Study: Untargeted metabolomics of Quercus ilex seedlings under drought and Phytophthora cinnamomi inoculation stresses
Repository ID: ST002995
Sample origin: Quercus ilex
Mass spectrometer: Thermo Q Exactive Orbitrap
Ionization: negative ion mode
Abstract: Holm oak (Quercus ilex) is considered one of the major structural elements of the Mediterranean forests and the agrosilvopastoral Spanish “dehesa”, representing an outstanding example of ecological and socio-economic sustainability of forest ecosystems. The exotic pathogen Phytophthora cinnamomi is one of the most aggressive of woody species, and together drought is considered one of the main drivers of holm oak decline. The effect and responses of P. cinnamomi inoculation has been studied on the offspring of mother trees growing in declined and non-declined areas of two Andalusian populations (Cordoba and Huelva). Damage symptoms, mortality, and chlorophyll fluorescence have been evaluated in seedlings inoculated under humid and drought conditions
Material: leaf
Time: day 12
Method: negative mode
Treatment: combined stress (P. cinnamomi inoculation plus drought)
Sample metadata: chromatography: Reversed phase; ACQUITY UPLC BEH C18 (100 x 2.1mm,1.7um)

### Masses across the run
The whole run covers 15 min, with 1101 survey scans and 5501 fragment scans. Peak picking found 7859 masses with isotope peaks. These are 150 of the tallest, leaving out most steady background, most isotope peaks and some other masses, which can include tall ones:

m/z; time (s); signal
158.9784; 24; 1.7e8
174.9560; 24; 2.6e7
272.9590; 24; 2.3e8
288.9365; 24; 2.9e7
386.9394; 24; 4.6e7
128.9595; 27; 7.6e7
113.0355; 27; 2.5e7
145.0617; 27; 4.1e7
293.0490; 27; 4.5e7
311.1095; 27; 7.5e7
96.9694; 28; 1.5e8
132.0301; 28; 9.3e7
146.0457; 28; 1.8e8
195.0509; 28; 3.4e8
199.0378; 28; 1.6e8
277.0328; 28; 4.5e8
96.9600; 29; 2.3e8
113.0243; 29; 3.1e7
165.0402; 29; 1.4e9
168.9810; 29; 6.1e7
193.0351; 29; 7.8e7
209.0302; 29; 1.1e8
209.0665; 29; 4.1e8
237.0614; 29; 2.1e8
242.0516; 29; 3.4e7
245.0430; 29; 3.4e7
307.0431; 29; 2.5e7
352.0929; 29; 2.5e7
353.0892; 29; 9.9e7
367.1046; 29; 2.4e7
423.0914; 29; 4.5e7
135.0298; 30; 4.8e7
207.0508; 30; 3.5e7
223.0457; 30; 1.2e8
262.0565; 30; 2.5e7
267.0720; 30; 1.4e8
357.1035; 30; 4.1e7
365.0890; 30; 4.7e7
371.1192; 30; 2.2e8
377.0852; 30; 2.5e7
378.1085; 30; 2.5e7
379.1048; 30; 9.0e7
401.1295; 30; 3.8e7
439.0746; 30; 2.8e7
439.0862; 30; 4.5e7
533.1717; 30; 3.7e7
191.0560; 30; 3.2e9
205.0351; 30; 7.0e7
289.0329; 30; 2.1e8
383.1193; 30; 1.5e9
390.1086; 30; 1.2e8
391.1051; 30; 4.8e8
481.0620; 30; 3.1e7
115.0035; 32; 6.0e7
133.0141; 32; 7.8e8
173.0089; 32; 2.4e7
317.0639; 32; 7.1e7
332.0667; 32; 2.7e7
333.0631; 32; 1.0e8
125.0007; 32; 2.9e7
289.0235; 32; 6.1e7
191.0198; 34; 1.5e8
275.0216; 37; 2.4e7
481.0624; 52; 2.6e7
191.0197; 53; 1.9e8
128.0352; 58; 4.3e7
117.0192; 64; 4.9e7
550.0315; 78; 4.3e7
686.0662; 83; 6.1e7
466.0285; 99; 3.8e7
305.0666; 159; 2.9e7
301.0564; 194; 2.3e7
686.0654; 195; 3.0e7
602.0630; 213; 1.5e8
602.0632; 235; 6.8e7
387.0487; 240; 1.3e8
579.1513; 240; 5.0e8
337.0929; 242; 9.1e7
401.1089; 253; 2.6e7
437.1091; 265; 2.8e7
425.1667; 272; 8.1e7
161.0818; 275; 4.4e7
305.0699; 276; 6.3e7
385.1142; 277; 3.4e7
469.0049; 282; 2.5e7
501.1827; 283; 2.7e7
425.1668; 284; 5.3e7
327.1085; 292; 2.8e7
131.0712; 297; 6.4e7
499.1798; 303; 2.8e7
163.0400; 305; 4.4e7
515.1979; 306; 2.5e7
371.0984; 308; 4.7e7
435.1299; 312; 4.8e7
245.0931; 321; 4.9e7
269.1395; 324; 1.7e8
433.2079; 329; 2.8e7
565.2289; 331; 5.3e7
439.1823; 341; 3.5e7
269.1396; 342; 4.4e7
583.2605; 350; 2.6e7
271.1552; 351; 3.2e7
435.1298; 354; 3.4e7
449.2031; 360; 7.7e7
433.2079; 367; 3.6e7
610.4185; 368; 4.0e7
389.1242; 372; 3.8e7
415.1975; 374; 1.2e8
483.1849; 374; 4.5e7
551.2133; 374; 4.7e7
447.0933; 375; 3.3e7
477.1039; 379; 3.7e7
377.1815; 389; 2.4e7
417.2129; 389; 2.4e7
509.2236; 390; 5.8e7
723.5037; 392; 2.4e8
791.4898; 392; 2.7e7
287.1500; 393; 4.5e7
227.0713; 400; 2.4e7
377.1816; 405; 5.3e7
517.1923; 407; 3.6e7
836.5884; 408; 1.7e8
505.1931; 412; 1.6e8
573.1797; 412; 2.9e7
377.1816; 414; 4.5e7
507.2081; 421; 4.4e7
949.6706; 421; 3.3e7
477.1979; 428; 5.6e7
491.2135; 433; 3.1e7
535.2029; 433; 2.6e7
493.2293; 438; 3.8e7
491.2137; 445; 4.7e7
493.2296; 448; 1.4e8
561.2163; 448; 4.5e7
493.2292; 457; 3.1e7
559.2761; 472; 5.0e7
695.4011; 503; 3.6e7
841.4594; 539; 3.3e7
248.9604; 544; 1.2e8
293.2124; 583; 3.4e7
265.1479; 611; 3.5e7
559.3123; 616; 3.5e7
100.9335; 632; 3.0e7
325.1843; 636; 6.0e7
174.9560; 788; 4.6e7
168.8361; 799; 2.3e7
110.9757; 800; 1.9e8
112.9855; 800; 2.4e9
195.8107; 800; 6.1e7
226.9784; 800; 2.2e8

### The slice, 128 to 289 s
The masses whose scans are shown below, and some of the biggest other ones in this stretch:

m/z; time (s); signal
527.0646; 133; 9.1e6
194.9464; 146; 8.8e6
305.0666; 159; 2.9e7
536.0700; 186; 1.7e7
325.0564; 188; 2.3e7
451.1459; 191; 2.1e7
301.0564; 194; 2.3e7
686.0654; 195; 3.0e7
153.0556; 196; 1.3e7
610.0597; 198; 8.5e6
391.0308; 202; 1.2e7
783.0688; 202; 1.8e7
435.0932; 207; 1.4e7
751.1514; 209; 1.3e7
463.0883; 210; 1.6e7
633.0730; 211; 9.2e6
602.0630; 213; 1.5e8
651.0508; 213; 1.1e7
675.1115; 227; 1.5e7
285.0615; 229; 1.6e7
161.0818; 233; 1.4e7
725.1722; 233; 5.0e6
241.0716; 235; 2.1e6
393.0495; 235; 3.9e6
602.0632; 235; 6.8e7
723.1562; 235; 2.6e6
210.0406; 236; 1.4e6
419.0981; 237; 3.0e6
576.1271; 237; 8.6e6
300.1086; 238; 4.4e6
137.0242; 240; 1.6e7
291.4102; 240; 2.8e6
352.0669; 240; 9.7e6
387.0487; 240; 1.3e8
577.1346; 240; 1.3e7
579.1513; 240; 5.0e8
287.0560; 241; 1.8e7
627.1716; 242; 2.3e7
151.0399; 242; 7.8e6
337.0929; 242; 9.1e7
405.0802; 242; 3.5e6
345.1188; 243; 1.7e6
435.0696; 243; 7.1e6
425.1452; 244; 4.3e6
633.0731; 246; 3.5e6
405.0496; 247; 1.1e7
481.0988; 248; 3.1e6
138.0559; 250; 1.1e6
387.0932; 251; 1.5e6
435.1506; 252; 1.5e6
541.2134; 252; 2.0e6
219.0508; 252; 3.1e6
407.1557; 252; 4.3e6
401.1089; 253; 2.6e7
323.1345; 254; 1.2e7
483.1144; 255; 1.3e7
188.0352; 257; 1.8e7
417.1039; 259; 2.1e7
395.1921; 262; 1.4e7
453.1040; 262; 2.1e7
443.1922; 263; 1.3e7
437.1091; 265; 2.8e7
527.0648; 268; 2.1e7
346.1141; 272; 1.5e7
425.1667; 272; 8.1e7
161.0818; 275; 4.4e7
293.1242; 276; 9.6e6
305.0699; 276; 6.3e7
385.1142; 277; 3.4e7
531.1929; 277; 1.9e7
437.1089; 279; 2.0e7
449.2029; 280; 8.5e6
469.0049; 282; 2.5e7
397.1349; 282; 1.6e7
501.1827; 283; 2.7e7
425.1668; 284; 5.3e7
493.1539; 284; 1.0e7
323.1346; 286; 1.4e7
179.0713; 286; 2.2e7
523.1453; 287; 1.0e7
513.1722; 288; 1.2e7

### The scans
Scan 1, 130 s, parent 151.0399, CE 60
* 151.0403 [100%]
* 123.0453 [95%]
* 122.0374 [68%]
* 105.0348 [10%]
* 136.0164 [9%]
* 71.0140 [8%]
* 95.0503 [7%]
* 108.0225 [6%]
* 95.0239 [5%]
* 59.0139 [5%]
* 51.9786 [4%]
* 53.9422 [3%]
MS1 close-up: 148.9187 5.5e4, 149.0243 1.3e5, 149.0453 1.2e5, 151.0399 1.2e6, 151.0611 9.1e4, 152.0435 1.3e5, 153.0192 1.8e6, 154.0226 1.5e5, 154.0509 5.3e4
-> Ion formula C8H7O3-; adduct and structure open.
Peaks:
m/z 59.0139 C2H3O2- (C6H4O lost)
m/z 71.0140 C3H3O2- (C5H4O lost)
m/z 95.0503 C6H7O- (C2O2 lost)
m/z 105.0348 C7H5O- (CH2O2 lost)
m/z 122.0374 C7H6O2-•
m/z 123.0453 C7H7O2- (CO lost)
m/z 151.0403 C8H7O3- (precursor)

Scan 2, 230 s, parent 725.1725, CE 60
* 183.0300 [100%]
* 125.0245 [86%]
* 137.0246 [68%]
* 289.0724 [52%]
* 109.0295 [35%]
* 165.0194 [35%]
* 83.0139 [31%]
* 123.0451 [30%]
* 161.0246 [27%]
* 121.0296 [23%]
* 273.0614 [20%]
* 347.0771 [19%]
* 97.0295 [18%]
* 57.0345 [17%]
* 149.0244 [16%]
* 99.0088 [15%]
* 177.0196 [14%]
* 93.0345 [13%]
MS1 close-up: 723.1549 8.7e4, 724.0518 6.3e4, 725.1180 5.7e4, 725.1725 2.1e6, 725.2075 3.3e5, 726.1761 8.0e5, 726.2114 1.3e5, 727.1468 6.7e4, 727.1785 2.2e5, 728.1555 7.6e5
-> Ion C35H33O17-, likely [M-H]- of C35H34O17; structure open.
Peaks:
m/z 57.0345 C3H5O-
m/z 83.0139 C4H3O2-
m/z 93.0345 C6H5O-
m/z 97.0295 C5H5O2-
m/z 99.0088 C4H3O3-
m/z 109.0295 C6H5O2-
m/z 121.0296 C7H5O2-
m/z 123.0451 C7H7O2-
m/z 125.0245 C6H5O3-
m/z 137.0246 C7H5O3-
m/z 149.0244 C8H5O3-
m/z 161.0246 C9H5O3-
m/z 165.0194 C8H5O4-
m/z 177.0196 C9H5O4-
m/z 183.0300 C8H7O5-
m/z 273.0614 C11H13O8-
m/z 289.0724 C15H13O6-
m/z 347.0771 C17H15O8-

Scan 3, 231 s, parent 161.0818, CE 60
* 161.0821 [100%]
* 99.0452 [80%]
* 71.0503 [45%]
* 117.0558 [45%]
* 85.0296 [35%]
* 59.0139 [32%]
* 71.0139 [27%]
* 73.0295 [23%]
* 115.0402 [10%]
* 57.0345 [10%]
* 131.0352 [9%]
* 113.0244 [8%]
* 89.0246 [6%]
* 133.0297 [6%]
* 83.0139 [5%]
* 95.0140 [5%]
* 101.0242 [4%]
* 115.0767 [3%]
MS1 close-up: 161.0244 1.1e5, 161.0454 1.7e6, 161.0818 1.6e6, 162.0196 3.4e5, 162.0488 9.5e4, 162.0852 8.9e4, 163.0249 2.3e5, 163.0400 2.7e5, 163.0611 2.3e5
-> Ion formula C7H13O4-; adduct and structure open.
Peaks:
m/z 57.0345 C3H5O-
m/z 59.0139 C2H3O2-
m/z 71.0139 C3H3O2- (C4H10O2 lost)
m/z 71.0503 C4H7O- (C3H6O3 lost)
m/z 73.0295 C3H5O2- (C4H8O2 lost)
m/z 83.0139 C4H3O2-
m/z 85.0296 C4H5O2- (C3H8O2 lost)
m/z 89.0246 C3H5O3- (C4H8O lost)
m/z 95.0140 C5H3O2-
m/z 99.0452 C5H7O2- (C2H6O2 lost)
m/z 101.0242 C4H5O3- (C3H8O lost)
m/z 113.0244 C5H5O3-
m/z 115.0402 C5H7O3- (C2H6O lost)
m/z 117.0558 C5H9O3- (C2H4O lost)
m/z 131.0352 C5H7O4- (C2H6 lost)
m/z 161.0821 C7H13O4- (precursor)

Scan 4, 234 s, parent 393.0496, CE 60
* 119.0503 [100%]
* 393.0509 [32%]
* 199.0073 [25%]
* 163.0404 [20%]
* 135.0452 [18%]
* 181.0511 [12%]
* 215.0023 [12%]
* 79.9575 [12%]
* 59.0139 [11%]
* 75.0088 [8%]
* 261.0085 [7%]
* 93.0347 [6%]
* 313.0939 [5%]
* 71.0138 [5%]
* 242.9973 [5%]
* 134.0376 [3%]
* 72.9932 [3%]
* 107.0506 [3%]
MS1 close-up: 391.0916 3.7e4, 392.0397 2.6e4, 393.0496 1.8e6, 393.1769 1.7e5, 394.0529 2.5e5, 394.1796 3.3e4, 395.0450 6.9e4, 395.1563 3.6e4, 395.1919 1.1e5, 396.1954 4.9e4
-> Ion C14H17O11S-, likely [M-H]- of C14H18O11S; structure open.
Peaks:
m/z 59.0139 C2H3O2-
m/z 71.0138 C3H3O2-
m/z 75.0088 C2H3O3-
m/z 93.0347 C6H5O-
m/z 119.0503 C8H7O-
m/z 135.0452 C8H7O2-
m/z 163.0404 C9H7O3-
m/z 181.0511 C9H9O4-
m/z 199.0073 C8H7O4S-
m/z 215.0023 C8H7O5S-
m/z 242.9973 C9H7O6S-
m/z 261.0085 C9H9O7S-
m/z 313.0939 C14H17O8- (SO3 lost)
m/z 393.0509 C14H17O11S- (precursor)

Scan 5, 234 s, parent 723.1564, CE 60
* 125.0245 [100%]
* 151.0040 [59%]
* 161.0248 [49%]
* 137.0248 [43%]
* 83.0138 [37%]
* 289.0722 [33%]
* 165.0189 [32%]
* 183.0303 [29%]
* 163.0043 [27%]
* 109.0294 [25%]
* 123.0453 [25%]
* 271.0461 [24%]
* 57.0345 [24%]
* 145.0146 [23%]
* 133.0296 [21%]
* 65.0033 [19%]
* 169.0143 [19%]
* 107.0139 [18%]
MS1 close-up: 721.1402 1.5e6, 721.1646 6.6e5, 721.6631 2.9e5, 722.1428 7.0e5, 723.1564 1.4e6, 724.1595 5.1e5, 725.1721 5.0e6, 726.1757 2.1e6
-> Best ion formula, uncertain: C35H31O17-.
Peaks:
m/z 57.0345 C3H5O-
m/z 65.0033 C4HO-
m/z 83.0138 C4H3O2-
m/z 109.0294 C6H5O2-
m/z 123.0453 C7H7O2-
m/z 125.0245 C6H5O3-
m/z 133.0296 C8H5O2-
m/z 137.0248 C7H5O3-
m/z 145.0146 C5H5O5-
m/z 161.0248 C9H5O3-
m/z 165.0189 C8H5O4-
m/z 169.0143 C7H5O5-
m/z 183.0303 C8H7O5-
m/z 271.0461 C11H11O8-
m/z 289.0722 C15H13O6-

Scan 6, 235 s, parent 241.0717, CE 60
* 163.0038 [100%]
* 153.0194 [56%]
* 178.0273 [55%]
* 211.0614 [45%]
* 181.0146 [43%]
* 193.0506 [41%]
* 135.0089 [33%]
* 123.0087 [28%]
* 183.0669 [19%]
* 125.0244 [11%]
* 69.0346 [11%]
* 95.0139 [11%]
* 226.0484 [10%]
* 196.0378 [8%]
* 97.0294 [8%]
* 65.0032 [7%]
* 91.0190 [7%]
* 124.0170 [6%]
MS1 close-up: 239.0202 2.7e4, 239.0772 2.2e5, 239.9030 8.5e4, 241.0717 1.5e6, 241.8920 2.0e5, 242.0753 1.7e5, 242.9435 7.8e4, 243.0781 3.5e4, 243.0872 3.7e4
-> Ion C11H13O6-, likely [M-H]- of C11H14O6; structure open.
Candidates for C11H14O6 [M-H]-, with the chance of each:
2,3-dihydroxy-1-(4-hydroxy-3,5-dimethoxyphenyl)propan-1-one, COc1cc(C(=O)C(O)CO)cc(OC)c1O: 0.41
other: 0.59
Peaks:
m/z 65.0032 C4HO-
m/z 69.0346 C4H5O-
m/z 95.0139 C5H3O2-
m/z 97.0294 C5H5O2-
m/z 125.0244 C6H5O3-
m/z 153.0194 C7H5O4- (C4H8O2 lost)
m/z 178.0273 C9H6O4-•
m/z 181.0146 C8H5O5- (C3H8O lost)
m/z 183.0669 C9H11O4- (C2H2O2 lost)
m/z 193.0506 C10H9O4- (CH4O2 lost)
m/z 211.0614 C10H11O5- (CH2O lost)

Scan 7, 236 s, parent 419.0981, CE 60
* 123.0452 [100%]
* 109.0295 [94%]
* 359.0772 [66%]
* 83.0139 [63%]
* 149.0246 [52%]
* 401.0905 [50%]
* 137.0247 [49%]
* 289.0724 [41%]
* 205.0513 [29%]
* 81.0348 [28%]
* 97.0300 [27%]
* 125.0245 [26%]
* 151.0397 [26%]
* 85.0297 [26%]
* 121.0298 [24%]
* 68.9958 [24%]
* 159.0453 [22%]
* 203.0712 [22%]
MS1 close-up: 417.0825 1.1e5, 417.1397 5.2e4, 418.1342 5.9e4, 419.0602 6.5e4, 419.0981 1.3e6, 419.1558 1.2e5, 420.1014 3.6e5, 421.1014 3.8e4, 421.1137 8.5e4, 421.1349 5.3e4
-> Ion formula C20H19O10-; adduct and structure open. Likely class: Flavonoids.
Peaks:
m/z 81.0348 C5H5O-
m/z 83.0139 C4H3O2-
m/z 85.0297 C4H5O2-
m/z 97.0300 C5H5O2-
m/z 109.0295 C6H5O2-
m/z 121.0298 C7H5O2-
m/z 123.0452 C7H7O2-
m/z 125.0245 C6H5O3-
m/z 137.0247 C7H5O3-
m/z 149.0246 C8H5O3-
m/z 151.0397 C8H7O3-
m/z 159.0453 C10H7O2-
m/z 203.0712 C12H11O3-
m/z 205.0513 C11H9O4-
m/z 289.0724 C15H13O6-
m/z 359.0772 C18H15O8- (C2H4O2 lost)

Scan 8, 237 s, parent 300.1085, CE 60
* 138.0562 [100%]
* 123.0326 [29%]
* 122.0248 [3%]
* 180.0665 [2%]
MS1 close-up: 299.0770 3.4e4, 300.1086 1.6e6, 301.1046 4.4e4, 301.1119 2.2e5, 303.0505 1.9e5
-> Ion C13H18NO7-, likely [M-H]- of C13H19NO7; structure open.
Candidates for C13H19NO7 [M-H]-, with the chance of each:
CCC1=C(C)C(=O)N(C2OC(CO)C(O)C(O)C2O)C1=O: 0.33
other: 0.67
Peaks:
m/z 123.0326 C6H5NO2-•
m/z 138.0562 C7H8NO2-

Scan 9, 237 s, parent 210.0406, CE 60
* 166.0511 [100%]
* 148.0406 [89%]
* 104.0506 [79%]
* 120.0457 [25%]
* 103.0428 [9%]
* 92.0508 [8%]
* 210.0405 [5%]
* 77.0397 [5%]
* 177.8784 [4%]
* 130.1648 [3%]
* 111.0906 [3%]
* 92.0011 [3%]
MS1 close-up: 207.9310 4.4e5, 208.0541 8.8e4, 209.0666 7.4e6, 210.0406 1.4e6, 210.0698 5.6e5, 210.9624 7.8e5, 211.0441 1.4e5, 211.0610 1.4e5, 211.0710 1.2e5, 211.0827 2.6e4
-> Ion C9H8NO5-, likely [M-H]- of C9H9NO5; structure open.
Candidates for C9H9NO5 [M-H]-, with the chance of each:
Betalamic acid, O=CC=C1C=C(C(=O)O)NC(C(=O)O)C1: 0.07
O=C(O)C(=O)C=CC1=CNC(C(=O)O)C1: 0.06
O=CC(C(=O)O)=C1C=CNC(C(=O)O)C1: 0.05
other: 0.82
Peaks:
m/z 77.0397 C6H5-
m/z 92.0508 C6H6N-
m/z 104.0506 C7H6N-
m/z 120.0457 C7H6NO- (C2H2O4 lost)
m/z 148.0406 C8H6NO2- (CH2O3 lost)
m/z 166.0511 C8H8NO3- (CO2 lost)
m/z 210.0405 C9H8NO5- (precursor)

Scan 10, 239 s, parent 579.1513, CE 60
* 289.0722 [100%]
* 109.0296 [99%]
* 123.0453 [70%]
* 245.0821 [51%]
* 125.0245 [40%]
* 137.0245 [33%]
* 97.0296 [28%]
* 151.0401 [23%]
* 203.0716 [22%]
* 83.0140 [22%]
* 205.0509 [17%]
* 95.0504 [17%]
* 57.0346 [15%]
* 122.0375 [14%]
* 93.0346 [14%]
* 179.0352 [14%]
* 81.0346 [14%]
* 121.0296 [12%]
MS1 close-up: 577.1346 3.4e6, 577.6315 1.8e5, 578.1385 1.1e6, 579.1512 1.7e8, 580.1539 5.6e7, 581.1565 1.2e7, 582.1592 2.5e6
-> Ion formula C30H27O12-; adduct and structure open.
Peaks:
m/z 57.0346 C3H5O-
m/z 81.0346 C5H5O-
m/z 83.0140 C4H3O2-
m/z 93.0346 C6H5O-
m/z 95.0504 C6H7O-
m/z 97.0296 C5H5O2-
m/z 109.0296 C6H5O2-
m/z 121.0296 C7H5O2-
m/z 122.0375 C7H6O2-•
m/z 123.0453 C7H7O2-
m/z 125.0245 C6H5O3-
m/z 137.0245 C7H5O3-
m/z 151.0401 C8H7O3-
m/z 179.0352 C9H7O4-
m/z 203.0716 C12H11O3-
m/z 205.0509 C11H9O4-
m/z 245.0821 C14H13O4-
m/z 289.0722 C15H13O6-

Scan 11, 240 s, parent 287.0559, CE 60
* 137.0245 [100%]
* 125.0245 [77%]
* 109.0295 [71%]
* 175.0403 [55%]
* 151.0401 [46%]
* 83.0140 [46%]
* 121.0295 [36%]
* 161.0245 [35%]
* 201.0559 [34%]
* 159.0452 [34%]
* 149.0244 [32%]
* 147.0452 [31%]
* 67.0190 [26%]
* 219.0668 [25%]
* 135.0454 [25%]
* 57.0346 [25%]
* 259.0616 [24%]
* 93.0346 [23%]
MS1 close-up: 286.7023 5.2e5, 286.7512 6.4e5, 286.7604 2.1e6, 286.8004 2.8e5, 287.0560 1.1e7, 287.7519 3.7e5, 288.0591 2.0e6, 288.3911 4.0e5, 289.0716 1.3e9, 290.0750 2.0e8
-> Ion C15H11O6-, likely [M-H]- of C15H12O6; structure open.
Candidates for C15H12O6 [M-H]-, with the chance of each:
2-(3,4-dihydroxyphenyl)-2H-chromene-3,5,7-triol, OC1=Cc2c(O)cc(O)cc2OC1c1ccc(O)c(O)c1: 0.23
2-(3,4-dihydroxyphenyl)-4H-chromene-4,5,7-triol, Oc1cc(O)c2c(c1)OC(c1ccc(O)c(O)c1)=CC2O: 0.08
Oc1ccc2c(c1)OC1c3c(O)cc(O)cc3OC2C1O: 0.03
other: 0.66
Peaks:
m/z 57.0346 C3H5O-
m/z 67.0190 C4H3O-
m/z 83.0140 C4H3O2-
m/z 93.0346 C6H5O-
m/z 109.0295 C6H5O2-
m/z 121.0295 C7H5O2-
m/z 125.0245 C6H5O3-
m/z 135.0454 C8H7O2-
m/z 137.0245 C7H5O3-
m/z 147.0452 C9H7O2-
m/z 149.0244 C8H5O3-
m/z 151.0401 C8H7O3-
m/z 159.0452 C10H7O2-
m/z 161.0245 C9H5O3-
m/z 175.0403 C10H7O3-
m/z 201.0559 C12H9O3- (C3H2O3 lost)
m/z 259.0616 C14H11O5- (CO lost)

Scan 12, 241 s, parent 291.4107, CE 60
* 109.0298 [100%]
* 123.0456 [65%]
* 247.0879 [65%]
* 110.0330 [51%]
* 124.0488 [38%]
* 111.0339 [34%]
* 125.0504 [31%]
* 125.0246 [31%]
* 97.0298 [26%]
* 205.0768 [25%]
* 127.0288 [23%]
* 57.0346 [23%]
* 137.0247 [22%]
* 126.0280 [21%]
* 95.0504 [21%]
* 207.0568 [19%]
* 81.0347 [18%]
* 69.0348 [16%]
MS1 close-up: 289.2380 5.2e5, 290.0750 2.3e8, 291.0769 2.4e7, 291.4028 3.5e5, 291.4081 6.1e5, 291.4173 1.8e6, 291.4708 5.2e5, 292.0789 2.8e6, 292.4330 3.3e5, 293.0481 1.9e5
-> Fragments with one fitting formula: 81.0347 C5H5O-, 69.0348 C4H5O-, 57.0346 C3H5O-. No confident formula. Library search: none. The spectrum may be mixed.

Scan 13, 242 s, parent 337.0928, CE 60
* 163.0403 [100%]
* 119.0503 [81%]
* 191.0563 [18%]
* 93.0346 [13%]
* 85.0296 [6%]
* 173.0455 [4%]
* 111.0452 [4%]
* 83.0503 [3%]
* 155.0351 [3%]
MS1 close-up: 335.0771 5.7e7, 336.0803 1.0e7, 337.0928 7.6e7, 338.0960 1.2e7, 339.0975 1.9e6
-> Neutral formula C16H18O8 ([M-H]-); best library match 1,3,4-trihydroxy-5-[(E)-3-(4-hydroxyphenyl)prop-2-enoyl]oxycyclohexane-1-carboxylic acid, SMILES O=C(C=Cc1ccc(O)cc1)OC1CC(O)(C(=O)O)CC(O)C1O. Class: Organooxygen compounds.
Peaks:
m/z 83.0503 C5H7O-
m/z 85.0296 C4H5O2-
m/z 93.0346 C6H5O- from *c1ccc(O)cc1
m/z 111.0452 C6H7O2-
m/z 119.0503 C8H7O- from *C=Cc1ccc(O)cc1
m/z 155.0351 C7H7O4-
m/z 163.0403 C9H7O3- coumarate
m/z 173.0455 C7H9O5- from *C1CC(O)(C(=O)O)CC(O)C1O
m/z 191.0563 C7H11O6- quinate

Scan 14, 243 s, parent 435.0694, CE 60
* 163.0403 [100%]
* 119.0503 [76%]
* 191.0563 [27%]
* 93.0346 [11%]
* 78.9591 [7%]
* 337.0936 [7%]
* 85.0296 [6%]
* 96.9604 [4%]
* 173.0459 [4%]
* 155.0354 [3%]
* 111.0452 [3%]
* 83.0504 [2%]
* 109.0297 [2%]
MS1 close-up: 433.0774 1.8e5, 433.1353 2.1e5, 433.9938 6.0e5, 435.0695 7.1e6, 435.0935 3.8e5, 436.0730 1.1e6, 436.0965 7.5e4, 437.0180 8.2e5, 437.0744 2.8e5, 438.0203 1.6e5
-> Level 4: C16H21O12P | [M-H]-.
Peaks:
m/z 78.9591 O3P-
m/z 85.0296 C4H5O2-
m/z 93.0346 C6H5O-
m/z 119.0503 C8H7O-
m/z 163.0403 C9H7O3-
m/z 173.0459 C7H9O5-
m/z 191.0563 C7H11O6-
m/z 337.0936 C16H17O8- (H3PO4 lost)

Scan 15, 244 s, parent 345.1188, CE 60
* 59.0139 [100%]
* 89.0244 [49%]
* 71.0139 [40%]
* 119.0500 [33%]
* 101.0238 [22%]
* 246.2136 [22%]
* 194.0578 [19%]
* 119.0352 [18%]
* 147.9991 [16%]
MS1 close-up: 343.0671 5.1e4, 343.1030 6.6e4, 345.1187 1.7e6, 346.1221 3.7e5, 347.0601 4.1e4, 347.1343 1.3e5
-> Ion formula C15H21O9-; adduct and structure open. Likely class: Organooxygen compounds.
Peaks:
m/z 59.0139 C2H3O2-
m/z 71.0139 C3H3O2-
m/z 89.0244 C3H5O3-
m/z 101.0238 C4H5O3-
m/z 119.0352 C4H7O4-
m/z 119.0500 C8H7O-
m/z 194.0578 C10H10O4-•

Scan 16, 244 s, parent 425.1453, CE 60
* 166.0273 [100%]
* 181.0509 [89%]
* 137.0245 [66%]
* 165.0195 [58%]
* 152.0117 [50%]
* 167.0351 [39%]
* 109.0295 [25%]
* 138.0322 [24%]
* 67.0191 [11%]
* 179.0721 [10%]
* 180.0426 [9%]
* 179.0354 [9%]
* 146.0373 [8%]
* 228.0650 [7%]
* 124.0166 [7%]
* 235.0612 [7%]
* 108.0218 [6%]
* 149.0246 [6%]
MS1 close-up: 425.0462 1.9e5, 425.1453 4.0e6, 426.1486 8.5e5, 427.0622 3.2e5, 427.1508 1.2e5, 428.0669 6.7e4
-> Ion formula C20H25O10-; adduct and structure open.
Peaks:
m/z 67.0191 C4H3O-
m/z 109.0295 C6H5O2-
m/z 137.0245 C7H5O3-
m/z 138.0322 C7H6O3-•
m/z 149.0246 C8H5O3-
m/z 152.0117 C7H4O4-•
m/z 165.0195 C8H5O4-
m/z 166.0273 C8H6O4-•
m/z 167.0351 C8H7O4-
m/z 179.0354 C9H7O4-
m/z 179.0721 C10H11O3-
m/z 181.0509 C9H9O4-
m/z 235.0612 C12H11O5-

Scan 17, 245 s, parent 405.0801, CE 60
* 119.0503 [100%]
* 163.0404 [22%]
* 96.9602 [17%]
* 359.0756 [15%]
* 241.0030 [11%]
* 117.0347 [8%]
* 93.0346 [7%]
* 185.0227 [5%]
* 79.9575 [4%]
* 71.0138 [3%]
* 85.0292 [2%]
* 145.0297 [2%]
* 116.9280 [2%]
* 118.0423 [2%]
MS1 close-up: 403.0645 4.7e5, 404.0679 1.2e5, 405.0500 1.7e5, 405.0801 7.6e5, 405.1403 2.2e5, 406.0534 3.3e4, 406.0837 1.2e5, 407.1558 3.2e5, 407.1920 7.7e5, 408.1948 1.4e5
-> Appears at about the same time as scan 13, and together they fit one molecule, C16H18O8, as [M-H]- there and [M-H+HCOONa]- here. So this ion is probably C17H18NaO10-.
Peaks:
m/z 93.0346 C6H5O-
m/z 117.0347 C8H5O-
m/z 119.0503 C8H7O-
m/z 163.0404 C9H7O3-
m/z 185.0227 C9H6NaO3-
m/z 359.0756 C16H16NaO8- (CH2O2 lost)

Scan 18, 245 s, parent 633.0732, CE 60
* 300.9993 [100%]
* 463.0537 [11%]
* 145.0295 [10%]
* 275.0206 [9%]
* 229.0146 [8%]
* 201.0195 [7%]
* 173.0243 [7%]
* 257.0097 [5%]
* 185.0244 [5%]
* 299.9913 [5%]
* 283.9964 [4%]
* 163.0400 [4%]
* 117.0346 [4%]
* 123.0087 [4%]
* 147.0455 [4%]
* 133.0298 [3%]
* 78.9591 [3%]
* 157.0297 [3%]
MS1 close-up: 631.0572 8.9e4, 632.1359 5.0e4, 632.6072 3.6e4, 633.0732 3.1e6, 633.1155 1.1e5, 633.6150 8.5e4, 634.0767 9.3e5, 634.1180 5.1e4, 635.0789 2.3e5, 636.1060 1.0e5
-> Ion C27H21O18-, likely [M-H]- of C27H22O18; structure open. Likely class: Tannins.
Peaks:
m/z 145.0295 C9H5O2-
m/z 163.0400 C9H7O3-
m/z 275.0206 C13H7O7-

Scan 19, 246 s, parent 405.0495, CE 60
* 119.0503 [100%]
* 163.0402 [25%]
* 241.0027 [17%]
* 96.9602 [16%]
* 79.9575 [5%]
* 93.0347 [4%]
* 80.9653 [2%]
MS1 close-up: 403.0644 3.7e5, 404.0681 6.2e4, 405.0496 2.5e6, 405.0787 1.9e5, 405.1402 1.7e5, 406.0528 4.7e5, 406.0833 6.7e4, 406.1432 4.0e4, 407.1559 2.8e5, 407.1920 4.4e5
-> Ion C15H17O11S-, likely [M-H]- of C15H18O11S; structure open.
Candidates for C15H18O11S [M-H]-, with the chance of each:
O=C(O)C=Cc1ccc(OC2OC(CO)C(O)C(O)C2OS(=O)(=O)O)cc1 (in silico): 0.06
O=C(O)C=Cc1ccccc1OC1OC(CO)C(O)C(O)C1OS(=O)(=O)O (in silico): 0.06
O=C(C=Cc1ccc(O)cc1)OC1OC(CO)C(O)C(O)C1OS(=O)(=O)O: 0.05
other: 0.83
Peaks:
m/z 96.9602 HO4S-
m/z 119.0503 C8H7O-
m/z 163.0402 C9H7O3-
m/z 241.0027 C6H9O8S-

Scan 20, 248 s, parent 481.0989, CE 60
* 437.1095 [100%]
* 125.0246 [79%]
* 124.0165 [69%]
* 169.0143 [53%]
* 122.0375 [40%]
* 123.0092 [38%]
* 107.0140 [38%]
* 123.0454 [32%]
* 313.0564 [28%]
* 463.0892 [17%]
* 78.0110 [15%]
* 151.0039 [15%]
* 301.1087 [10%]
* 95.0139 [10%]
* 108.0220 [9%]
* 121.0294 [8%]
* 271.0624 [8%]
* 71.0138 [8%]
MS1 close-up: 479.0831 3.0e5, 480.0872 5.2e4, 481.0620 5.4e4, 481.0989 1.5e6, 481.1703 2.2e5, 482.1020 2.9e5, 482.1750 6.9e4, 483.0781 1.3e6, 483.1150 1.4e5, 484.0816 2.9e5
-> Ion formula C21H21O13-; adduct and structure open. Likely class: Organooxygen compounds.
Peaks:
m/z 71.0138 C3H3O2-
m/z 95.0139 C5H3O2-
m/z 121.0294 C7H5O2-
m/z 122.0375 C7H6O2-•
m/z 123.0454 C7H7O2-
m/z 124.0165 C6H4O3-•
m/z 125.0246 C6H5O3-
m/z 169.0143 C7H5O5-
m/z 301.1087 C17H17O5-
m/z 313.0564 C13H13O9-
m/z 437.1095 C20H21O11- (CO2 lost)
m/z 463.0892 C21H19O12- (H2O lost)

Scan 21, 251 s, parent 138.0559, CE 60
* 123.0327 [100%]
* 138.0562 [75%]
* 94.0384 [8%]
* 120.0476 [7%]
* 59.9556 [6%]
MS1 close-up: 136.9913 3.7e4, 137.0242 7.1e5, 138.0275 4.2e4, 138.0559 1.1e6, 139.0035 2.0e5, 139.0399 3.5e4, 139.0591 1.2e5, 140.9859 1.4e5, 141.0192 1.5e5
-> Ion C7H8NO2-, likely [M-H]- of C7H9NO2; structure open.
Peaks:
m/z 123.0327 C6H5NO2-•
m/z 138.0562 C7H8NO2- (precursor)

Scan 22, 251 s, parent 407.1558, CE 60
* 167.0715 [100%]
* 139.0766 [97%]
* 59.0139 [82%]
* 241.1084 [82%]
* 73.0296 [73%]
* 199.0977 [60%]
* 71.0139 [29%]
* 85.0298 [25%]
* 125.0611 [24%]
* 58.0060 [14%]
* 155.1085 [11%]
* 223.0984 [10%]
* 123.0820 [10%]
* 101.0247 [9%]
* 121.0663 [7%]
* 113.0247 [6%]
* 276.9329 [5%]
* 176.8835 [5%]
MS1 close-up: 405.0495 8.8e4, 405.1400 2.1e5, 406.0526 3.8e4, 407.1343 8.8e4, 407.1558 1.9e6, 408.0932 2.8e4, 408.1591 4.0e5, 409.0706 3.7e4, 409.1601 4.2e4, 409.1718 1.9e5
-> Best ion formula, uncertain: C17H27O11-.
Peaks:
m/z 59.0139 C2H3O2-
m/z 71.0139 C3H3O2-
m/z 73.0296 C3H5O2-
m/z 85.0298 C4H5O2-
m/z 101.0247 C4H5O3-
m/z 113.0247 C5H5O3-
m/z 121.0663 C8H9O-
m/z 123.0820 C8H11O-
m/z 125.0611 C7H9O2-
m/z 139.0766 C8H11O2-
m/z 155.1085 C9H15O2-
m/z 167.0715 C9H11O3-
m/z 199.0977 C10H15O4-
m/z 223.0984 C12H15O4-
m/z 241.1084 C12H17O5-

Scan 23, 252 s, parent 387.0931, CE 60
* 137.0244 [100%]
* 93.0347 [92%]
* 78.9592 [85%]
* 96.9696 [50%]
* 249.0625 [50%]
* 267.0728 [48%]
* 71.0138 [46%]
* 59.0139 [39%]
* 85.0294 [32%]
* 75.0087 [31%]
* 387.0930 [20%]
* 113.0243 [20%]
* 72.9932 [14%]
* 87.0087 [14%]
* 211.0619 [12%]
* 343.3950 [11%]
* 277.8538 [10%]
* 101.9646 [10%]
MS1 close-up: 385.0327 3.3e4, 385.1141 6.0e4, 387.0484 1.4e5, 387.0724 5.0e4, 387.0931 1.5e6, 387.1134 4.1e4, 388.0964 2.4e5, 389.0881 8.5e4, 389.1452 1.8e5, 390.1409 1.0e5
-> Ion formula C16H19O11-; adduct and structure open.
Peaks:
m/z 59.0139 C2H3O2-
m/z 71.0138 C3H3O2-
m/z 72.9932 C2HO3-
m/z 75.0087 C2H3O3-
m/z 85.0294 C4H5O2-
m/z 87.0087 C3H3O3-
m/z 93.0347 C6H5O-
m/z 113.0243 C5H5O3-
m/z 137.0244 C7H5O3-
m/z 211.0619 C10H11O5-
m/z 249.0625 C9H13O8-
m/z 267.0728 C9H15O9-
m/z 387.0930 C16H19O11- (precursor)

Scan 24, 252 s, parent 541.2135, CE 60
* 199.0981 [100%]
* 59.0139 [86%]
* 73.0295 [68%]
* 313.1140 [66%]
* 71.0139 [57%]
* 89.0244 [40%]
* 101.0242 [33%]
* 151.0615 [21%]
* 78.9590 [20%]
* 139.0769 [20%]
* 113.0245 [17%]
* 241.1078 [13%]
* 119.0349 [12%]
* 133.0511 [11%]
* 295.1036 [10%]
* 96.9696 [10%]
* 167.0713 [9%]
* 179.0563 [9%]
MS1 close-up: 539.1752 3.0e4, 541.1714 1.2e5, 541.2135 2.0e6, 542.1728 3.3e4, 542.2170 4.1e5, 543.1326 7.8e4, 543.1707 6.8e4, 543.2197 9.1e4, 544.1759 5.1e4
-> Best ion formula, uncertain: C22H37O15-.
Peaks:
m/z 59.0139 C2H3O2-
m/z 71.0139 C3H3O2-
m/z 73.0295 C3H5O2-
m/z 89.0244 C3H5O3-
m/z 101.0242 C4H5O3-
m/z 113.0245 C5H5O3-
m/z 119.0349 C4H7O4-
m/z 133.0511 C5H9O4-
m/z 139.0769 C8H11O2-
m/z 151.0615 C5H11O5-
m/z 167.0713 C9H11O3-
m/z 179.0563 C6H11O6-
m/z 199.0981 C10H15O4-
m/z 241.1078 C12H17O5-
m/z 295.1036 C11H19O9-
m/z 313.1140 C11H21O10-

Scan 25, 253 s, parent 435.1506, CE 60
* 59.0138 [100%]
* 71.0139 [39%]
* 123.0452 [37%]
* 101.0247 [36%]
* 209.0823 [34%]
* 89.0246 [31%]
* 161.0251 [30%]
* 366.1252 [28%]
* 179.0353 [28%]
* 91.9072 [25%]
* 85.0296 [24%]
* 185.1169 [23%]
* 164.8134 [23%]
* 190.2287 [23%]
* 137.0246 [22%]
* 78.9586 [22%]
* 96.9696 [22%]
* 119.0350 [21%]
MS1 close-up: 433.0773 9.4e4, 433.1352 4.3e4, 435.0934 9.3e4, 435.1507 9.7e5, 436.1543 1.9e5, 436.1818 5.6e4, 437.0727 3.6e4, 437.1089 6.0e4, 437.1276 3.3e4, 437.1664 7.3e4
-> Ion formula C18H27O12-; adduct and structure open.
Peaks:
m/z 59.0138 C2H3O2-
m/z 71.0139 C3H3O2-
m/z 85.0296 C4H5O2-
m/z 89.0246 C3H5O3-
m/z 101.0247 C4H5O3-
m/z 119.0350 C4H7O4-
m/z 123.0452 C7H7O2-
m/z 137.0246 C7H5O3-
m/z 161.0251 C9H5O3-
m/z 179.0353 C9H7O4-
m/z 209.0823 C11H13O4-

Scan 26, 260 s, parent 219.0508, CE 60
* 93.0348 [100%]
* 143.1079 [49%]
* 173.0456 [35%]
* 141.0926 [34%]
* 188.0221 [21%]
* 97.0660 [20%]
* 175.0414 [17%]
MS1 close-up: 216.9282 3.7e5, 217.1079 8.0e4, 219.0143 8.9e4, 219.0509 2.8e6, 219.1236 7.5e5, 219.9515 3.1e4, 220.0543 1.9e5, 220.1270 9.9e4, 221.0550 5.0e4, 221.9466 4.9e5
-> Ion formula C8H11O7-; adduct and structure open.
Peaks:
m/z 93.0348 C6H5O-
m/z 97.0660 C6H9O-
m/z 173.0456 C7H9O5- (CH2O2 lost)

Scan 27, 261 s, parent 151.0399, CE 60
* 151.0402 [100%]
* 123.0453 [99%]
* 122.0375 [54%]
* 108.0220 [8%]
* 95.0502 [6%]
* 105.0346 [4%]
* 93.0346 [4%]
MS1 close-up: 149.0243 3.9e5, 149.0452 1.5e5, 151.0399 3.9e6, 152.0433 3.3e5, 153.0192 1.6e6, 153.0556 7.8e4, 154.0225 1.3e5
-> Ion formula C8H7O3-; adduct and structure open.
Peaks:
m/z 95.0502 C6H7O- (C2O2 lost)
m/z 105.0346 C7H5O- (CH2O2 lost)
m/z 122.0375 C7H6O2-•
m/z 123.0453 C7H7O2- (CO lost)
m/z 151.0402 C8H7O3- (precursor)

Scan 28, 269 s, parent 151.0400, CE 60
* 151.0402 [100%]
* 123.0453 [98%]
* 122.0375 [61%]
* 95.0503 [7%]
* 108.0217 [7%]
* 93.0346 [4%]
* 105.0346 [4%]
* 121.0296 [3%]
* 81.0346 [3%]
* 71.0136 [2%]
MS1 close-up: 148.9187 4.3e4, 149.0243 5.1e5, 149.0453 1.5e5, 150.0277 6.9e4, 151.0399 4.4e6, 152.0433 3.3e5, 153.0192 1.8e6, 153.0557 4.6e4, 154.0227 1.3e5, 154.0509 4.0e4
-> Level 3: related to the [M-H]- ion of 3-Hydroxybenzaldehyde, O=Cc1cccc(O)c1, with +CH2O (+30.0106 Da). That gives C8H8O3 ([M-H]-).
Peaks:
m/z 71.0136 C3H3O2- (C5H4O lost)
m/z 93.0346 C6H5O- (C2H2O2 lost)
m/z 95.0503 C6H7O- (C2O2 lost)
m/z 121.0296 C7H5O2- (CH2O lost)
m/z 122.0375 C7H6O2-•
m/z 123.0453 C7H7O2- (CO lost)
m/z 151.0402 C8H7O3- (precursor)

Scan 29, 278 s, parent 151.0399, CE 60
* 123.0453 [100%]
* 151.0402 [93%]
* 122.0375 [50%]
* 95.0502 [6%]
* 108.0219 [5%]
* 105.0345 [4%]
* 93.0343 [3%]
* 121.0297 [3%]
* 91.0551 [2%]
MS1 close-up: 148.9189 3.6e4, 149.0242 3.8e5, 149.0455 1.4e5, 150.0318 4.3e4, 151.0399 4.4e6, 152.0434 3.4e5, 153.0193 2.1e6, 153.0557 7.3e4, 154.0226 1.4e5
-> Ion formula C8H7O3-; adduct and structure open.
Peaks:
m/z 95.0502 C6H7O- (C2O2 lost)
m/z 122.0375 C7H6O2-•
m/z 123.0453 C7H7O2- (CO lost)
m/z 151.0402 C8H7O3- (precursor)

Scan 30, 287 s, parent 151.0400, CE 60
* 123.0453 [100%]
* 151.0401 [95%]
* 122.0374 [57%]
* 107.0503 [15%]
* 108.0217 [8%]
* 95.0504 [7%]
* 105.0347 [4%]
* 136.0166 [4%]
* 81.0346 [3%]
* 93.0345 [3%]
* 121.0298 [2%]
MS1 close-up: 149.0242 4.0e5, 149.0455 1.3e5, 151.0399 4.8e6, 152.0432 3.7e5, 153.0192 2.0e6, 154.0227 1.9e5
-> Ion formula C8H7O3-; adduct and structure open. Possibly formed in the source.
Peaks:
m/z 95.0504 C6H7O- (C2O2 lost)
m/z 105.0347 C7H5O- (CH2O2 lost)
m/z 107.0503 C7H7O- (CO2 lost)
m/z 122.0374 C7H6O2-•
m/z 123.0453 C7H7O2- (CO lost)
m/z 151.0401 C8H7O3- (precursor)

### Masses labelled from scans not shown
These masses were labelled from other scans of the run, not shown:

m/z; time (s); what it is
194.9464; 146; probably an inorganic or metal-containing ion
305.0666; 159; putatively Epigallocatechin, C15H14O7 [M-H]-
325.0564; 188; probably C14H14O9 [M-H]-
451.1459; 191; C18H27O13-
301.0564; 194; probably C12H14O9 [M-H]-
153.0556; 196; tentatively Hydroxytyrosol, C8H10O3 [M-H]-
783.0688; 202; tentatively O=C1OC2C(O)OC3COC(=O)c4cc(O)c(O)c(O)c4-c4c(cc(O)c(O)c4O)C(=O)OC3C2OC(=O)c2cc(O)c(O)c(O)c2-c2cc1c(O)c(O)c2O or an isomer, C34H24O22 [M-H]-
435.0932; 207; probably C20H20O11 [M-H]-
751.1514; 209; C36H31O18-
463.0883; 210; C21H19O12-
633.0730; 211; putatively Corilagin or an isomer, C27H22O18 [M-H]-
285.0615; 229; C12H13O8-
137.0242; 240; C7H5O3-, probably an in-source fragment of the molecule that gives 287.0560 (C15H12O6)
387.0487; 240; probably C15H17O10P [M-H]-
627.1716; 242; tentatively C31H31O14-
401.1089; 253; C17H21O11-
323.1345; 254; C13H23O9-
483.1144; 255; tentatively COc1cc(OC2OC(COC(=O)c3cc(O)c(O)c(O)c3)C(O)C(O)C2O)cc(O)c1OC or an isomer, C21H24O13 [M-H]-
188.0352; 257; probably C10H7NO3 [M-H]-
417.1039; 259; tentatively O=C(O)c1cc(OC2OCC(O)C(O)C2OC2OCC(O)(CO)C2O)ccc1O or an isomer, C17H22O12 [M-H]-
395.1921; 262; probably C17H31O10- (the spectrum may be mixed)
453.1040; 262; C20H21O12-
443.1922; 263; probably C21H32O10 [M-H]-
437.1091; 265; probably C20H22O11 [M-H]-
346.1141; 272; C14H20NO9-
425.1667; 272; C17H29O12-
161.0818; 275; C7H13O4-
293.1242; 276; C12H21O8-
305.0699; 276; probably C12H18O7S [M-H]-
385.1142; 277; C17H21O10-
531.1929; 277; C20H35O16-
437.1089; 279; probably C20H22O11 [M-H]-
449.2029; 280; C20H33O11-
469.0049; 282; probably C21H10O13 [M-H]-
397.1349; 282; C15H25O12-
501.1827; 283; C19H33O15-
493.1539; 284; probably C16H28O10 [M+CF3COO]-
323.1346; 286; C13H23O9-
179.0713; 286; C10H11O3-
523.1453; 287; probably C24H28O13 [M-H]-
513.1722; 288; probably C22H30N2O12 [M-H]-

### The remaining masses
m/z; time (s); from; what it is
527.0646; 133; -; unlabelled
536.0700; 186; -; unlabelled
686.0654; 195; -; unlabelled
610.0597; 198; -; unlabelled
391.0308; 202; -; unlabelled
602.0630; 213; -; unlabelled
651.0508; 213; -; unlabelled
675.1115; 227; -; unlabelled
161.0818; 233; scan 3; C7H13O4-
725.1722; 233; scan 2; probably C35H34O17 [M-H]-
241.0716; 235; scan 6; probably C11H14O6 [M-H]-
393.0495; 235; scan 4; probably C14H18O11S [M-H]-
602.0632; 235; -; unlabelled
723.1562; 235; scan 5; tentatively C35H31O17-
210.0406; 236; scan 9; probably C9H9NO5 [M-H]-
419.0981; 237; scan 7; C20H19O10-
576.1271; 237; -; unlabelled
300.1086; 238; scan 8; probably C13H19NO7 [M-H]-
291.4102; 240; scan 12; unlabelled
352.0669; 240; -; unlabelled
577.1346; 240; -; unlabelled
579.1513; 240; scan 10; C30H27O12-
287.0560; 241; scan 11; probably C15H12O6 [M-H]-
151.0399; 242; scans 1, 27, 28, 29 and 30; probably C8H8O3 [M-H]-
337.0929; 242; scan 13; putatively 1,3,4-trihydroxy-5-[(E)-3-(4-hydroxyphenyl)prop-2-enoyl]oxycyclohexane-1-carboxylic acid, C16H18O8 [M-H]-
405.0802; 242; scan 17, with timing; probably [M-H+HCOONa]- of the molecule that gives 337.0929 (C16H18O8)
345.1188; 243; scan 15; C15H21O9-
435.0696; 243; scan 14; probably C16H21O12P [M-H]-
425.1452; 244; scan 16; C20H25O10-
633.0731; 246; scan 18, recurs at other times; probably C27H22O18 [M-H]- (perhaps background, or a peak's tail)
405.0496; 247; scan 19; probably C15H18O11S [M-H]-
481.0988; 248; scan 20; C21H21O13-
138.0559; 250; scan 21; probably C7H9NO2 [M-H]-
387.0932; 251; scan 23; C16H19O11-
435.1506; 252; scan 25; C18H27O12-
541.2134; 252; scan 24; tentatively C22H37O15-
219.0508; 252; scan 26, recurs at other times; C8H11O7- (perhaps background, or a peak's tail)
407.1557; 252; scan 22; tentatively C17H27O11-
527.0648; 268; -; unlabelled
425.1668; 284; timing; probably [M+HCOO]- of the molecule that gives 493.1539 (C16H28O10)

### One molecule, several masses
- At 241 s, 2 masses probably come from one molecule, C15H12O6: 287.0560 [M-H]- and 137.0242 fragment.
- At 242 s, 2 masses probably come from one molecule, putatively 1,3,4-trihydroxy-5-[(E)-3-(4-hydroxyphenyl)prop-2-enoyl]oxycyclohexane-1-carboxylic acid (C16H18O8): 337.0929 [M-H]- and 405.0802 [M-H+HCOONa]-.
- At 284 s, 2 masses probably come from one molecule, C16H28O10: 493.1539 [M+CF3COO]- and 425.1668 [M+HCOO]-.